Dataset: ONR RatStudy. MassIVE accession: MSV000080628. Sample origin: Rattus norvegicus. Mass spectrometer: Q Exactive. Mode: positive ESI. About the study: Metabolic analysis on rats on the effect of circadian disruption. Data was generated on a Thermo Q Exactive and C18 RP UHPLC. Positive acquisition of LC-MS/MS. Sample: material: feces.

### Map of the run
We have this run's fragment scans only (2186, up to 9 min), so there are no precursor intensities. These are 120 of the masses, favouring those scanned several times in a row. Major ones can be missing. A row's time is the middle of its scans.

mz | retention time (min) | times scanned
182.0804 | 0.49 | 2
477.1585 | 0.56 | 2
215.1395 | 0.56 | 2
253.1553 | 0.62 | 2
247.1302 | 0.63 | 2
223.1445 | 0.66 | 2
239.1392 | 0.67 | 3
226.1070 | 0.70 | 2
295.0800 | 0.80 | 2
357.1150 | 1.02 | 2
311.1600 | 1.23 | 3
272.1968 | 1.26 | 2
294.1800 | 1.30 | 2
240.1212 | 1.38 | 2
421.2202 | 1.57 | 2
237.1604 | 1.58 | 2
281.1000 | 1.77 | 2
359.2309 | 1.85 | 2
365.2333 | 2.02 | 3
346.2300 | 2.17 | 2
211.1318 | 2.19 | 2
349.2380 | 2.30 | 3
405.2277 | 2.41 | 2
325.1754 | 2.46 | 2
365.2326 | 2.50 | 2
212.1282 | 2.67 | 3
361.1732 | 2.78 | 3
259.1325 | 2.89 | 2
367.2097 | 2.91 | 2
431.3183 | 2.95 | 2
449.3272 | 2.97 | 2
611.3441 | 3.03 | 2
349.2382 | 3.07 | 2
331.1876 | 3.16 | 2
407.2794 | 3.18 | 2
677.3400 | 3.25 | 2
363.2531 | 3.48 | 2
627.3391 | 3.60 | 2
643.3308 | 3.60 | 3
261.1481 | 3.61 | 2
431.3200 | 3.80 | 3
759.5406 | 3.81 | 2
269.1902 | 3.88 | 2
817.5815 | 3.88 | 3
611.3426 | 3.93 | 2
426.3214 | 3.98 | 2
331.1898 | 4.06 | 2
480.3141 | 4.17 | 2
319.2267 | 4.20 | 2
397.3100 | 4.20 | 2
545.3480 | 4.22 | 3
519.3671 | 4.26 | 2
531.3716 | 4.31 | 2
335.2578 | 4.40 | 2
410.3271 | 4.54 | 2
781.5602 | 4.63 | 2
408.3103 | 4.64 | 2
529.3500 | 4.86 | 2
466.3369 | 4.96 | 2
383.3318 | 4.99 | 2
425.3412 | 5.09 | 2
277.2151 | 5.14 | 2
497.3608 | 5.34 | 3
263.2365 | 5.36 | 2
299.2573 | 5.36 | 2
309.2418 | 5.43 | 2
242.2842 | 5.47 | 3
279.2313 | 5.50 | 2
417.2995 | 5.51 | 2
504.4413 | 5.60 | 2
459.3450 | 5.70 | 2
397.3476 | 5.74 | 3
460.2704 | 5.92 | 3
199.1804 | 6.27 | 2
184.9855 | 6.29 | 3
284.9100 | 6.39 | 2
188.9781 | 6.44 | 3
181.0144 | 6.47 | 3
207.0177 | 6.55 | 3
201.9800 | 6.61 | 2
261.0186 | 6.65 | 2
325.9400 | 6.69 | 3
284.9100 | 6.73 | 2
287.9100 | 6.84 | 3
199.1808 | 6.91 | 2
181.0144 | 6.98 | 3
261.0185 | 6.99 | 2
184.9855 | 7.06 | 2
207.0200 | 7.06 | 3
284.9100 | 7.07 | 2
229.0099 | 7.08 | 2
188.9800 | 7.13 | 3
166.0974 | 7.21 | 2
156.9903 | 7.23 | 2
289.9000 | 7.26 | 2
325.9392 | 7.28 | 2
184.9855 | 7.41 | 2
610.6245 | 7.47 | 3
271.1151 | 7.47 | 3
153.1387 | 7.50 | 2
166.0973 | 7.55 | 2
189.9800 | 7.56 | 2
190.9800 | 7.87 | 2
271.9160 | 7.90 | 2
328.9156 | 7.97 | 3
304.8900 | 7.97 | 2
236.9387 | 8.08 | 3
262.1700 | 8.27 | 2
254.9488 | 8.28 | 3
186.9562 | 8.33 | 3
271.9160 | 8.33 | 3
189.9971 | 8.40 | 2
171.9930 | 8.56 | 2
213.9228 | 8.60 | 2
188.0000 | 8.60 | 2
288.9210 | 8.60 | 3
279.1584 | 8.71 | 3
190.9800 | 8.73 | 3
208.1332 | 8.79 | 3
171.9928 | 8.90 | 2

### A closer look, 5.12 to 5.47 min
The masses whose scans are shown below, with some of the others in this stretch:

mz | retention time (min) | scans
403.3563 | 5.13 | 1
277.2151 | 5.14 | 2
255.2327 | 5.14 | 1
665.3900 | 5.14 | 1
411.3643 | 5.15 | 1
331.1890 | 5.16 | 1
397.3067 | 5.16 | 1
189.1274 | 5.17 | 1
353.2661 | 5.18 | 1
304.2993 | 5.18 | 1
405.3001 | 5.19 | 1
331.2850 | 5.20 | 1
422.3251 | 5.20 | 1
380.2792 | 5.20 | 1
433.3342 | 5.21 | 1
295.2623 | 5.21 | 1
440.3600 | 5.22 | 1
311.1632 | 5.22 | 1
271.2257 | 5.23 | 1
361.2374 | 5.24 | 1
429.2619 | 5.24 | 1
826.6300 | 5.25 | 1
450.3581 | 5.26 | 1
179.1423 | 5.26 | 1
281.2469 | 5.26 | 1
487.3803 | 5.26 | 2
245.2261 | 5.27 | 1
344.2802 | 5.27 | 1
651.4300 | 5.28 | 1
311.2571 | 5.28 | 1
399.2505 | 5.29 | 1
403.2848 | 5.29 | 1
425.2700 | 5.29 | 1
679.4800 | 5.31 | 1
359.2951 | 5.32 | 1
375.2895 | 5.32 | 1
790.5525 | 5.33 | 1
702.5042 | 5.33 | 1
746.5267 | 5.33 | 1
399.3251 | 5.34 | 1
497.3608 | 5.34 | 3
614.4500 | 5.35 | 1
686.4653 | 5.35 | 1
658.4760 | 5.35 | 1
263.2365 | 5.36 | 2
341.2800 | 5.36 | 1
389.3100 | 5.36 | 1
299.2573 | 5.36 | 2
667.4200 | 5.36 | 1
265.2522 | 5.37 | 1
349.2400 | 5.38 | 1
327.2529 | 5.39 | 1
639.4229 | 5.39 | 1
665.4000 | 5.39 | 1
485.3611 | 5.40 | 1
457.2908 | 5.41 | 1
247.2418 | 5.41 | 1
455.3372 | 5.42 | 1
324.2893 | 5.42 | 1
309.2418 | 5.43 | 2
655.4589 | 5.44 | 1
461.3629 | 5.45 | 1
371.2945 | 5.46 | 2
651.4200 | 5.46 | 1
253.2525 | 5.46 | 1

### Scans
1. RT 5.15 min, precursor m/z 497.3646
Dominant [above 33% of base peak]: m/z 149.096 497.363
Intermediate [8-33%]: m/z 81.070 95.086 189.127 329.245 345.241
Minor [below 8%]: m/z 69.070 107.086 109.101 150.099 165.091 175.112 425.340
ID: Best ion formula, uncertain: C30H50NaO4+.
Annotated peaks:
  69.070: C5H9+
  81.070: C6H9+
  95.086: C7H11+
  107.086: C8H11+
  109.101: C8H13+
  149.096: C10H13O+
  165.091: C10H13O2+
  175.112: C12H15O+
  189.127: C13H17O+
  497.363: precursor

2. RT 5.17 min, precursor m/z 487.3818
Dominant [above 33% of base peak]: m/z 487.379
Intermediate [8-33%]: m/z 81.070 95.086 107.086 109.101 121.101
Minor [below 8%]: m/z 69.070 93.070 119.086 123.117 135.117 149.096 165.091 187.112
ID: Ion formula C31H51O4+; adduct and structure open. This scan alone may not settle the call.
Annotated peaks:
  69.070: C5H9+
  81.070: C6H9+
  93.070: C7H9+
  95.086: C7H11+
  107.086: C8H11+
  109.101: C8H13+
  119.086: C9H11+
  123.117: C9H15+
  135.117: C10H15+
  149.096: C10H13O+
  165.091: C10H13O2+
  187.112: C13H15O+
  487.379: precursor

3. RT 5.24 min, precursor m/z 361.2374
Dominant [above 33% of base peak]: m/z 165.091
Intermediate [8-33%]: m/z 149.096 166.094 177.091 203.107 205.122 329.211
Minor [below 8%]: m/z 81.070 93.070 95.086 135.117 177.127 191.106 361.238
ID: Ion C22H33O4+, likely [M+H]+ of C22H32O4; structure open. Likely class: Benzopyrans.
Chance of each structure for C22H32O4 [M+H]+:
  0.19 COC(=O)CCC(C)=CCCC1(C)CCc2c(C)c(O)c(C)c(C)c2O1 (in silico)
  0.81 not listed
Annotated peaks:
  81.070: C6H9+
  93.070: C7H9+
  95.086: C7H11+
  135.117: C10H15+
  149.096: C10H13O+
  165.091: C10H13O2+
  177.091: C11H13O2+
  177.127: C12H17O+
  191.106: C12H15O2+
  203.107: C13H15O2+
  205.122: C13H17O2+
  329.211: C21H29O3+ (loss of CH4O)
  361.238: precursor

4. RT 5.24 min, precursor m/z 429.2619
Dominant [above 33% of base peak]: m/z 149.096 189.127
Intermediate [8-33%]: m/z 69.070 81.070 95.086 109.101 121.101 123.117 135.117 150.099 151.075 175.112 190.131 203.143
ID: Fragments with one fitting formula: 135.117 C10H15+, 123.117 C9H15+, 109.101 C8H13+, 95.086 C7H11+, 81.070 C6H9+, 69.070 C5H9+.

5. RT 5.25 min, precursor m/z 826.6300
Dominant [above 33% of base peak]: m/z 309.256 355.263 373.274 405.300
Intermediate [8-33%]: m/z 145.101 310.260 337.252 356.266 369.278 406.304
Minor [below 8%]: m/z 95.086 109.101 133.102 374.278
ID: Fragments with one fitting formula: 145.101 C11H13+, 109.101 C8H13+, 95.086 C7H11+.

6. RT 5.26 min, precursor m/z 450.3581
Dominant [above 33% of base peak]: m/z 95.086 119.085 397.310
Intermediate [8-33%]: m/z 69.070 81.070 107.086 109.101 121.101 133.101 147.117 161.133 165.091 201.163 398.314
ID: Best ion formula, uncertain: C27H48NO4+.
Chance of each structure for C27H44O4 [M+NH4]+:
  0.16 Calcitetrol, C=C1C(=CC=C2CCCC3(C)C2CCC3C(C)CCC(O)C(C)(C)O)CC(O)CC1O
  0.06 3beta,7alpha-Dihydroxy-5-cholestenoate, CC(CCCC(C)C1CCC2C3C(O)C=C4CC(O)CCC4(C)C3CCC12C)C(=O)O
  0.04 1alpha,23S,25-trihydroxycholecalciferol, C=C1C(=CC=C2CCCC3(C)C2CCC3C(C)CC(O)CC(C)(C)O)CC(O)CC1O
  0.03 1-alpha-25,26-dihydroxy-vitamin D3, C=C1C(=CC=C2CCCC3(C)C2CCC3C(C)CCCC(C)(O)CO)CC(O)CC1O
  0.71 not listed
Annotated peaks:
  69.070: C5H9+
  81.070: C6H9+
  95.086: C7H11+
  107.086: C8H11+
  109.101: C8H13+
  119.085: C9H11+
  133.101: C10H13+
  147.117: C11H15+
  161.133: C12H17+
  165.091: C10H13O2+
  201.163: C15H21+
  397.310: C27H41O2+ (loss of 2 H2O + NH3)

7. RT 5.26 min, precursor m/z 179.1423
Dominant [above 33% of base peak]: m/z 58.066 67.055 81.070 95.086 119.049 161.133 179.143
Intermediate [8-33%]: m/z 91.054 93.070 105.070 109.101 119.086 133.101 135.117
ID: Ion formula C12H19O+; adduct and structure open. This scan alone may not settle the call.
Annotated peaks:
  67.055: C5H7+
  81.070: C6H9+ (loss of C6H10O)
  91.054: C7H7+ (loss of C5H12O)
  93.070: C7H9+ (loss of C5H10O)
  95.086: C7H11+ (loss of C5H8O)
  105.070: C8H9+ (loss of C4H10O)
  109.101: C8H13+ (loss of C4H6O)
  119.086: C9H11+ (loss of C3H8O)
  133.101: C10H13+ (loss of C2H6O)
  135.117: C10H15+ (loss of C2H4O)
  161.133: C12H17+ (loss of H2O)
  179.143: precursor

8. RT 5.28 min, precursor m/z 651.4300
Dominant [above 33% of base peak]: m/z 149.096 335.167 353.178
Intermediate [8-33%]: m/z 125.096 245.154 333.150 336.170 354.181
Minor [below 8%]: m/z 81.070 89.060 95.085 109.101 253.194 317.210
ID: Fragments with one fitting formula: 109.101 C8H13+, 95.085 C7H11+, 89.060 C4H9O2+, 81.070 C6H9+.

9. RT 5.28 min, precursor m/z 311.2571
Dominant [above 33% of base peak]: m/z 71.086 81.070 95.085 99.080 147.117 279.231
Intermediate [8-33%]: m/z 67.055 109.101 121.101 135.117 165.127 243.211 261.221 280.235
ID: A weak lead: FA 18:2;O methyl ester, C19H34O3, [M+H]+.
Annotated peaks:
  67.055: C5H7+
  71.086: C5H11+
  81.070: C6H9+
  95.085: C7H11+
  99.080: C6H11O+
  109.101: C8H13+
  135.117: C10H15+
  147.117: C11H15+
  165.127: C11H17O+
  243.211: C18H27+
  261.221: C18H29O+
  279.231: C18H31O2+ (loss of CH4O)

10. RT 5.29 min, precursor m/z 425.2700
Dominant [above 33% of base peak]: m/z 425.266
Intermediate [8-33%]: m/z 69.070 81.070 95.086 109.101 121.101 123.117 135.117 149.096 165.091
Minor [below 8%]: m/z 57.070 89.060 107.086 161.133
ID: Best ion formula, uncertain: C27H37O4+. This scan alone may not settle the call.
Annotated peaks:
  57.070: C4H9+
  69.070: C5H9+
  81.070: C6H9+
  95.086: C7H11+
  107.086: C8H11+
  109.101: C8H13+
  123.117: C9H15+
  135.117: C10H15+
  149.096: C10H13O+
  161.133: C12H17+
  165.091: C10H13O2+
  425.266: precursor

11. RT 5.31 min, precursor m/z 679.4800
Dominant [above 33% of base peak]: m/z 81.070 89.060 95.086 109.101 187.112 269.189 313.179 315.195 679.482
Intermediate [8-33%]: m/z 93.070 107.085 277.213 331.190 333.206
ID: Fragments with one fitting formula: 109.101 C8H13+, 107.085 C8H11+, 95.086 C7H11+, 93.070 C7H9+, 89.060 C4H9O2+, 81.070 C6H9+. Commonly read as 89.060 (polyethylene glycol unit), though other structures fit. Ranked ion formulas (unconfirmed): C39H67O9+ 0.18.

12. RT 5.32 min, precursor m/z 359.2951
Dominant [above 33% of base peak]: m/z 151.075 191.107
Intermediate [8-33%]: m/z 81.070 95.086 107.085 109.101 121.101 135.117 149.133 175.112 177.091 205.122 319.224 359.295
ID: [M+H-H2O]+ of C24H40O3; a weak lead is Lithocholic acid, CC(CCC(=O)O)C1CCC2C3CCC4CC(O)CCC4(C)C3CCC12C or something close to it. Likely class: Steroids and steroid derivatives.
Annotated peaks:
  81.070: C6H9+
  95.086: C7H11+
  107.085: C8H11+
  109.101: C8H13+
  135.117: C10H15+
  149.133: C11H17+
  151.075: C9H11O2+
  175.112: C12H15O+
  177.091: C11H13O2+
  191.107: C12H15O2+
  205.122: C13H17O2+
  359.295: precursor

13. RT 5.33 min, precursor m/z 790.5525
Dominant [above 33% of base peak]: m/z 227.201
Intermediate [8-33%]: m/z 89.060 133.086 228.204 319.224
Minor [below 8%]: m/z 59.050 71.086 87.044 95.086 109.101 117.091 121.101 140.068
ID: [M+NH4]+ of C38H76O15; probably CCCCCCCCCCCC(=O)OCCOCCOCCOCCOCCOCCOCCOCCOCCOCCOCCOCCOCCO or a near isomer. Likely class: Fatty Acyls.
Annotated peaks:
  59.050: C3H7O+
  71.086: C5H11+
  87.044: C4H7O2+
  89.060: C4H9O2+
  95.086: C7H11+
  133.086: C6H13O3+
  227.201: C14H27O2+

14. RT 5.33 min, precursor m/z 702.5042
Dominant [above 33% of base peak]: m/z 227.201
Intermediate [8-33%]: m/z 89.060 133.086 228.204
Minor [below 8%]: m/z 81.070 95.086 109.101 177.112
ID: [M+NH4]+ of C34H68O13; probably CCCCCCCCCCCC(=O)OCCOCCOCCOCCOCCOCCOCCOCCOCCOCCOCCO or a near isomer. Likely class: Fatty Acyls.
Annotated peaks:
  89.060: C4H9O2+
  133.086: C6H13O3+
  227.201: C14H27O2+

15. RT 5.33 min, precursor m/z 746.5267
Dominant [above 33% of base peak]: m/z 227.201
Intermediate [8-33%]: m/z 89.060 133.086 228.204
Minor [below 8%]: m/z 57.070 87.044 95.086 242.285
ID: [M+NH4]+ of C36H72O14; a weak lead is CCCCCCCCCCCC(=O)OCCOCCOCCOCCOCCOCCOCCOCCOCCOCCOCCOCCO or something close to it. Likely class: Fatty Acyls.
Annotated peaks:
  89.060: C4H9O2+
  95.086: C7H11+
  133.086: C6H13O3+
  227.201: C14H27O2+

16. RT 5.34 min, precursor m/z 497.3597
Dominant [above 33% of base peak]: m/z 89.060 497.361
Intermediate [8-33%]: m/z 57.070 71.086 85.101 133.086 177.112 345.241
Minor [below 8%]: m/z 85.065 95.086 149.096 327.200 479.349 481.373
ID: Ion C30H50NaO4+, likely [M+Na]+ of C30H50O4; structure open.
Annotated peaks:
  57.070: C4H9+
  71.086: C5H11+
  85.065: C5H9O+
  85.101: C6H13+
  95.086: C7H11+
  149.096: C10H13O+
  479.349: C30H48NaO3+ (loss of H2O)
  497.361: precursor

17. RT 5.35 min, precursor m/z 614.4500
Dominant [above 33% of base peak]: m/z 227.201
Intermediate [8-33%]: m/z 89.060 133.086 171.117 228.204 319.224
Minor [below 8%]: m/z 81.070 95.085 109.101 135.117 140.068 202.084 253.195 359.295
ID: [M+NH4]+ of C30H60O11; a weak lead is CCCCCCCCCCCC(=O)OCCOCCOCCOCCOCCOCCOCCOCCOCCO or something close to it. Likely class: Fatty Acyls.
Annotated peaks:
  81.070: C6H9+
  89.060: C4H9O2+
  95.085: C7H11+
  109.101: C8H13+
  133.086: C6H13O3+
  135.117: C10H15+
  171.117: C13H15+
  227.201: C14H27O2+
  253.195: C19H25+

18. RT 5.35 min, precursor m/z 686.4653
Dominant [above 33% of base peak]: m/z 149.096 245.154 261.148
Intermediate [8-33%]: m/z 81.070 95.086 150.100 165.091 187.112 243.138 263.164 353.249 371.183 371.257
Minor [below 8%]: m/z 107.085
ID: Best ion formula, uncertain: C40H64NO8+. This scan alone may not settle the call.
Annotated peaks:
  81.070: C6H9+
  95.086: C7H11+
  107.085: C8H11+
  149.096: C10H13O+
  165.091: C10H13O2+
  187.112: C13H15O+
  243.138: C16H19O2+
  245.154: C16H21O2+
  261.148: C16H21O3+
  263.164: C16H23O3+
  353.249: C24H33O2+
  371.183: C22H27O5+
  371.257: C24H35O3+

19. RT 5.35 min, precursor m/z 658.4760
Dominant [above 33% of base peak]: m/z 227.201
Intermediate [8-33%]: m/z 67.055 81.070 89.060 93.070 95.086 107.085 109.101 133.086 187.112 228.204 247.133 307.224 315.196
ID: [M+NH4]+ of C32H64O12; a weak lead is CCCCCCCCCCCC(=O)OCCOCCOCCOCCOCCOCCOCCOCCOCCOCCO or something close to it. This scan alone may not settle the call.
Annotated peaks:
  67.055: C5H7+
  81.070: C6H9+
  89.060: C4H9O2+
  93.070: C7H9+
  95.086: C7H11+
  107.085: C8H11+
  109.101: C8H13+
  133.086: C6H13O3+
  187.112: C13H15O+
  227.201: C14H27O2+
  247.133: C15H19O3+
  315.196: C20H27O3+

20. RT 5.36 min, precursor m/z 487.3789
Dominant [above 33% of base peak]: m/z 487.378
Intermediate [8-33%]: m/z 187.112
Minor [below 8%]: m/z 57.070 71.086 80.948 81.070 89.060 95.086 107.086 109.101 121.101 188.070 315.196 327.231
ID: Best ion formula, uncertain: C31H51O4+. This scan alone may not settle the call.
Annotated peaks:
  57.070: C4H9+
  71.086: C5H11+
  81.070: C6H9+
  95.086: C7H11+
  107.086: C8H11+
  109.101: C8H13+
  187.112: C13H15O+
  315.196: C20H27O3+
  327.231: C22H31O2+
  487.378: precursor

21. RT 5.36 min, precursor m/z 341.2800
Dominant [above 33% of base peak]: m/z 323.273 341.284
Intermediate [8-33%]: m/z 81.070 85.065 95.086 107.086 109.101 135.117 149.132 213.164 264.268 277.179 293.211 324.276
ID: Fragments with one fitting formula: 149.132 C11H17+, 135.117 C10H15+, 109.101 C8H13+, 107.086 C8H11+, 95.086 C7H11+, 81.070 C6H9+.

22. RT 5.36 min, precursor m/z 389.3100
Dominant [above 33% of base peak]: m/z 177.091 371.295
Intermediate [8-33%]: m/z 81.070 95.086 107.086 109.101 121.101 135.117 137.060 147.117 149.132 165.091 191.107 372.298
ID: Fragments with one fitting formula: 149.132 C11H17+, 147.117 C11H15+, 135.117 C10H15+, 109.101 C8H13+, 107.086 C8H11+, 95.086 C7H11+, 81.070 C6H9+.

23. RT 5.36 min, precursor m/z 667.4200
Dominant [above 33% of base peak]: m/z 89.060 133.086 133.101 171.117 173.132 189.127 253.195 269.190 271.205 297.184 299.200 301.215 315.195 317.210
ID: Fragments with one fitting formula: 173.132 C13H17+, 171.117 C13H15+, 133.101 C10H13+, 89.060 C4H9O2+. Commonly read as 89.060 (polyethylene glycol unit), though other structures fit. Ranked ion formulas (unconfirmed): C40H59O8+ 0.16.

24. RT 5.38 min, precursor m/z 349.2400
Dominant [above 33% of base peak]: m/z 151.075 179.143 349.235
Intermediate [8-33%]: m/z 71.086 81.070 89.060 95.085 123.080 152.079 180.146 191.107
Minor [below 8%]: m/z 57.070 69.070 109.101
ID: Best ion formula, uncertain: C21H33O4+. This scan alone may not settle the call.
Annotated peaks:
  57.070: C4H9+
  69.070: C5H9+
  71.086: C5H11+
  81.070: C6H9+
  95.085: C7H11+
  109.101: C8H13+
  123.080: C8H11O+
  151.075: C9H11O2+
  179.143: C12H19O+
  191.107: C12H15O2+
  349.235: precursor

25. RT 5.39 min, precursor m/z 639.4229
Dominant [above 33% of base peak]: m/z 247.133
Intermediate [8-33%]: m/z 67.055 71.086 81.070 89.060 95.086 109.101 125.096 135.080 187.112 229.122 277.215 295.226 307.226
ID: Fragments with one fitting formula: 109.101 C8H13+, 95.086 C7H11+, 89.060 C4H9O2+, 81.070 C6H9+, 71.086 C5H11+, 67.055 C5H7+. Commonly read as 89.060 (polyethylene glycol unit), though other structures fit.

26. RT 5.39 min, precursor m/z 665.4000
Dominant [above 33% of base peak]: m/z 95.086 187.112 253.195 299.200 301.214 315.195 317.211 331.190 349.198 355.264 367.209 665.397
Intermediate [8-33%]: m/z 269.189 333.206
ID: Fragments with one fitting formula: 95.086 C7H11+.

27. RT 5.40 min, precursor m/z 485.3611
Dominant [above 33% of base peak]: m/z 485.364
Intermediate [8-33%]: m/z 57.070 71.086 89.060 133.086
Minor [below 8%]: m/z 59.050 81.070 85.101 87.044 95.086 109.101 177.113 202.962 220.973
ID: Best ion formula, uncertain: C31H49O4+. This scan alone may not settle the call.
Annotated peaks:
  57.070: C4H9+
  59.050: C3H7O+
  71.086: C5H11+
  81.070: C6H9+
  85.101: C6H13+
  87.044: C4H7O2+
  95.086: C7H11+
  109.101: C8H13+
  485.364: precursor

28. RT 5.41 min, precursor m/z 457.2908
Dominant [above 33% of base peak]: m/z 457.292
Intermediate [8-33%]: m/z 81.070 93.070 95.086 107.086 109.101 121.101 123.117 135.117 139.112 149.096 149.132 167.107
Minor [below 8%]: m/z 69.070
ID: Best ion formula, uncertain: C28H41O5+. This scan alone may not settle the call.
Annotated peaks:
  69.070: C5H9+
  81.070: C6H9+
  93.070: C7H9+
  95.086: C7H11+
  107.086: C8H11+
  109.101: C8H13+
  123.117: C9H15+
  135.117: C10H15+
  139.112: C9H15O+
  149.096: C10H13O+
  149.132: C11H17+
  167.107: C10H15O2+
  457.292: precursor

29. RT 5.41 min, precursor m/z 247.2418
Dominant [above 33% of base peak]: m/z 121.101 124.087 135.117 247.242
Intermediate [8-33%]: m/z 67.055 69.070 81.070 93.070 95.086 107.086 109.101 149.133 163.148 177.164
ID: Ion formula C18H31+; adduct and structure open.
Chance of each structure:
  0.16 octadeca-7,9,12-trien-6-ol, CCCCCC=CCC=CC=CC(O)CCCCC as [M+H-H2O]+
  0.08 octadeca-9,12,15-trien-8-ol, CCC=CCC=CCC=CC(O)CCCCCCC as [M+H-H2O]+
  0.06 octadeca-3,6,9,12-tetraene, CCC=CCC=CCC=CCC=CCCCCC as [M+H]+
  0.70 not listed
Annotated peaks:
  67.055: C5H7+
  69.070: C5H9+
  81.070: C6H9+
  93.070: C7H9+
  95.086: C7H11+
  107.086: C8H11+
  109.101: C8H13+
  135.117: C10H15+
  149.133: C11H17+ (loss of C7H14)
  163.148: C12H19+ (loss of C6H12)
  177.164: C13H21+ (loss of C5H10)
  247.242: precursor

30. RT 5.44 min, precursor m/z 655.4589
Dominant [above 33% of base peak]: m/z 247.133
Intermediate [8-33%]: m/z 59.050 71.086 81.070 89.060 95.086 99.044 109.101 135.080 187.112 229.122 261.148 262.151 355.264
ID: Fragments with one fitting formula: 109.101 C8H13+, 95.086 C7H11+, 89.060 C4H9O2+, 81.070 C6H9+, 71.086 C5H11+, 59.050 C3H7O+. Commonly read as 89.060 (polyethylene glycol unit), though other structures fit. Ranked ion formulas (unconfirmed): C40H63O7+ 0.22; C37H67O7S+ 0.17; C33H67O12+ 0.13.

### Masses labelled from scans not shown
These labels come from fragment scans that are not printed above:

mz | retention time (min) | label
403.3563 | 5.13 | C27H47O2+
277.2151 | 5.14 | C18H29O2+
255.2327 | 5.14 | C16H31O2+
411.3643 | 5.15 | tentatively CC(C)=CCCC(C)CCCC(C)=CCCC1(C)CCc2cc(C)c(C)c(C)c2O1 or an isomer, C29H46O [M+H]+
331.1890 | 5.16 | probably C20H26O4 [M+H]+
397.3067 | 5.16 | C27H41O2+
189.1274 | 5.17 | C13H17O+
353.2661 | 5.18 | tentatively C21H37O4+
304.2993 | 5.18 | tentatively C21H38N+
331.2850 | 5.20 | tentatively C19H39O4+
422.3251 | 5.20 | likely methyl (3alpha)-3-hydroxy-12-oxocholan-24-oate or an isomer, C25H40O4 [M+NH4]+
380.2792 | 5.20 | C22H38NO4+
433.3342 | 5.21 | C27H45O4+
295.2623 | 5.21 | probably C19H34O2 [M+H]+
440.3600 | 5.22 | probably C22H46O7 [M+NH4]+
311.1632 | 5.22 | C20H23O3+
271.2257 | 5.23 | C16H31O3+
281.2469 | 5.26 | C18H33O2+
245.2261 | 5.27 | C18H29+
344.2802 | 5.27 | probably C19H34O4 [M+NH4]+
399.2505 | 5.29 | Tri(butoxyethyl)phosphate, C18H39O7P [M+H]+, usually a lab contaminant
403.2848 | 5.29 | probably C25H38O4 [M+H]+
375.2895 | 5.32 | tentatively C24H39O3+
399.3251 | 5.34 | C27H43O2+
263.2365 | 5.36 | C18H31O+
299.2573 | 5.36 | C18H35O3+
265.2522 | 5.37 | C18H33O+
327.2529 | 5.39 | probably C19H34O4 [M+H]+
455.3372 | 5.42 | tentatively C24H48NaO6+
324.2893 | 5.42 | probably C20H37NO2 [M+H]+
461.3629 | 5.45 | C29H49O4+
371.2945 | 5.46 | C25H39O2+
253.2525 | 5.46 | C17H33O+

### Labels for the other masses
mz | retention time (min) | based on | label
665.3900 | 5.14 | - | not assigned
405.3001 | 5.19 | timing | probably [M+H]+ of the molecule that gives 422.3251 (C25H40O4)
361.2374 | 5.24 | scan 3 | probably C22H32O4 [M+H]+
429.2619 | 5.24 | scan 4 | not assigned
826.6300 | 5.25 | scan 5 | not assigned
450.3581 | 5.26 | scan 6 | tentatively C27H48NO4+
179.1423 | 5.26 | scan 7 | probably C12H19O+
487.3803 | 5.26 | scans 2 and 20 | probably C31H51O4+
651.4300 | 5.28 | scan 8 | not assigned
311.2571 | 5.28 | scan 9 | tentatively FA 18:2;O methyl ester, C19H34O3 [M+H]+
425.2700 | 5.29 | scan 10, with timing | tentatively C27H37O4+, though it may just be [M+Na]+ of the molecule that gives 403.2848 (C25H38O4)
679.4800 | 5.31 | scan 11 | not assigned
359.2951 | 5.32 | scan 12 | tentatively Lithocholic acid or an isomer, C24H40O3 [M+H-H2O]+
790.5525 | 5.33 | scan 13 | likely CCCCCCCCCCCC(=O)OCCOCCOCCOCCOCCOCCOCCOCCOCCOCCOCCOCCOCCO or an isomer, C38H76O15 [M+NH4]+, usually a lab contaminant
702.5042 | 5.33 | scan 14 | likely CCCCCCCCCCCC(=O)OCCOCCOCCOCCOCCOCCOCCOCCOCCOCCOCCO or an isomer, C34H68O13 [M+NH4]+, usually a lab contaminant
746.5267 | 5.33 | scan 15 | tentatively CCCCCCCCCCCC(=O)OCCOCCOCCOCCOCCOCCOCCOCCOCCOCCOCCOCCO or an isomer, C36H72O14 [M+NH4]+, usually a lab contaminant
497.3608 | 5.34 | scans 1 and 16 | probably C30H50O4 [M+Na]+
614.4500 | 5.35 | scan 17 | tentatively CCCCCCCCCCCC(=O)OCCOCCOCCOCCOCCOCCOCCOCCOCCO or an isomer, C30H60O11 [M+NH4]+, usually a lab contaminant
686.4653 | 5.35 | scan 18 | tentatively C40H64NO8+
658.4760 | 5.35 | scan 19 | tentatively CCCCCCCCCCCC(=O)OCCOCCOCCOCCOCCOCCOCCOCCOCCOCCO or an isomer, C32H64O12 [M+NH4]+, usually a lab contaminant
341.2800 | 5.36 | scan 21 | not assigned
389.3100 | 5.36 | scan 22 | not assigned
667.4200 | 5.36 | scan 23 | not assigned
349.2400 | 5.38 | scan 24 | tentatively C21H33O4+
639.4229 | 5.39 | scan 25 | not assigned
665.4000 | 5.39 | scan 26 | not assigned
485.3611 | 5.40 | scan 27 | tentatively C31H49O4+
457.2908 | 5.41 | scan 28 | tentatively C28H41O5+
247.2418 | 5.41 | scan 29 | C18H31+
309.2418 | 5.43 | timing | probably [M+H-H2O]+ of the molecule that gives 327.2529 (C19H34O4)
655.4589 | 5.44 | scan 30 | not assigned
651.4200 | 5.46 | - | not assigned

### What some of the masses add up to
- At 5.20 min, 2 masses probably come from one molecule, likely methyl (3alpha)-3-hydroxy-12-oxocholan-24-oate or an isomer (C25H40O4): 422.3251 [M+NH4]+ and 405.3001 [M+H]+.
- At 5.39 min, 2 masses probably come from one molecule, C19H34O4: 327.2529 [M+H]+ and 309.2418 [M+H-H2O]+.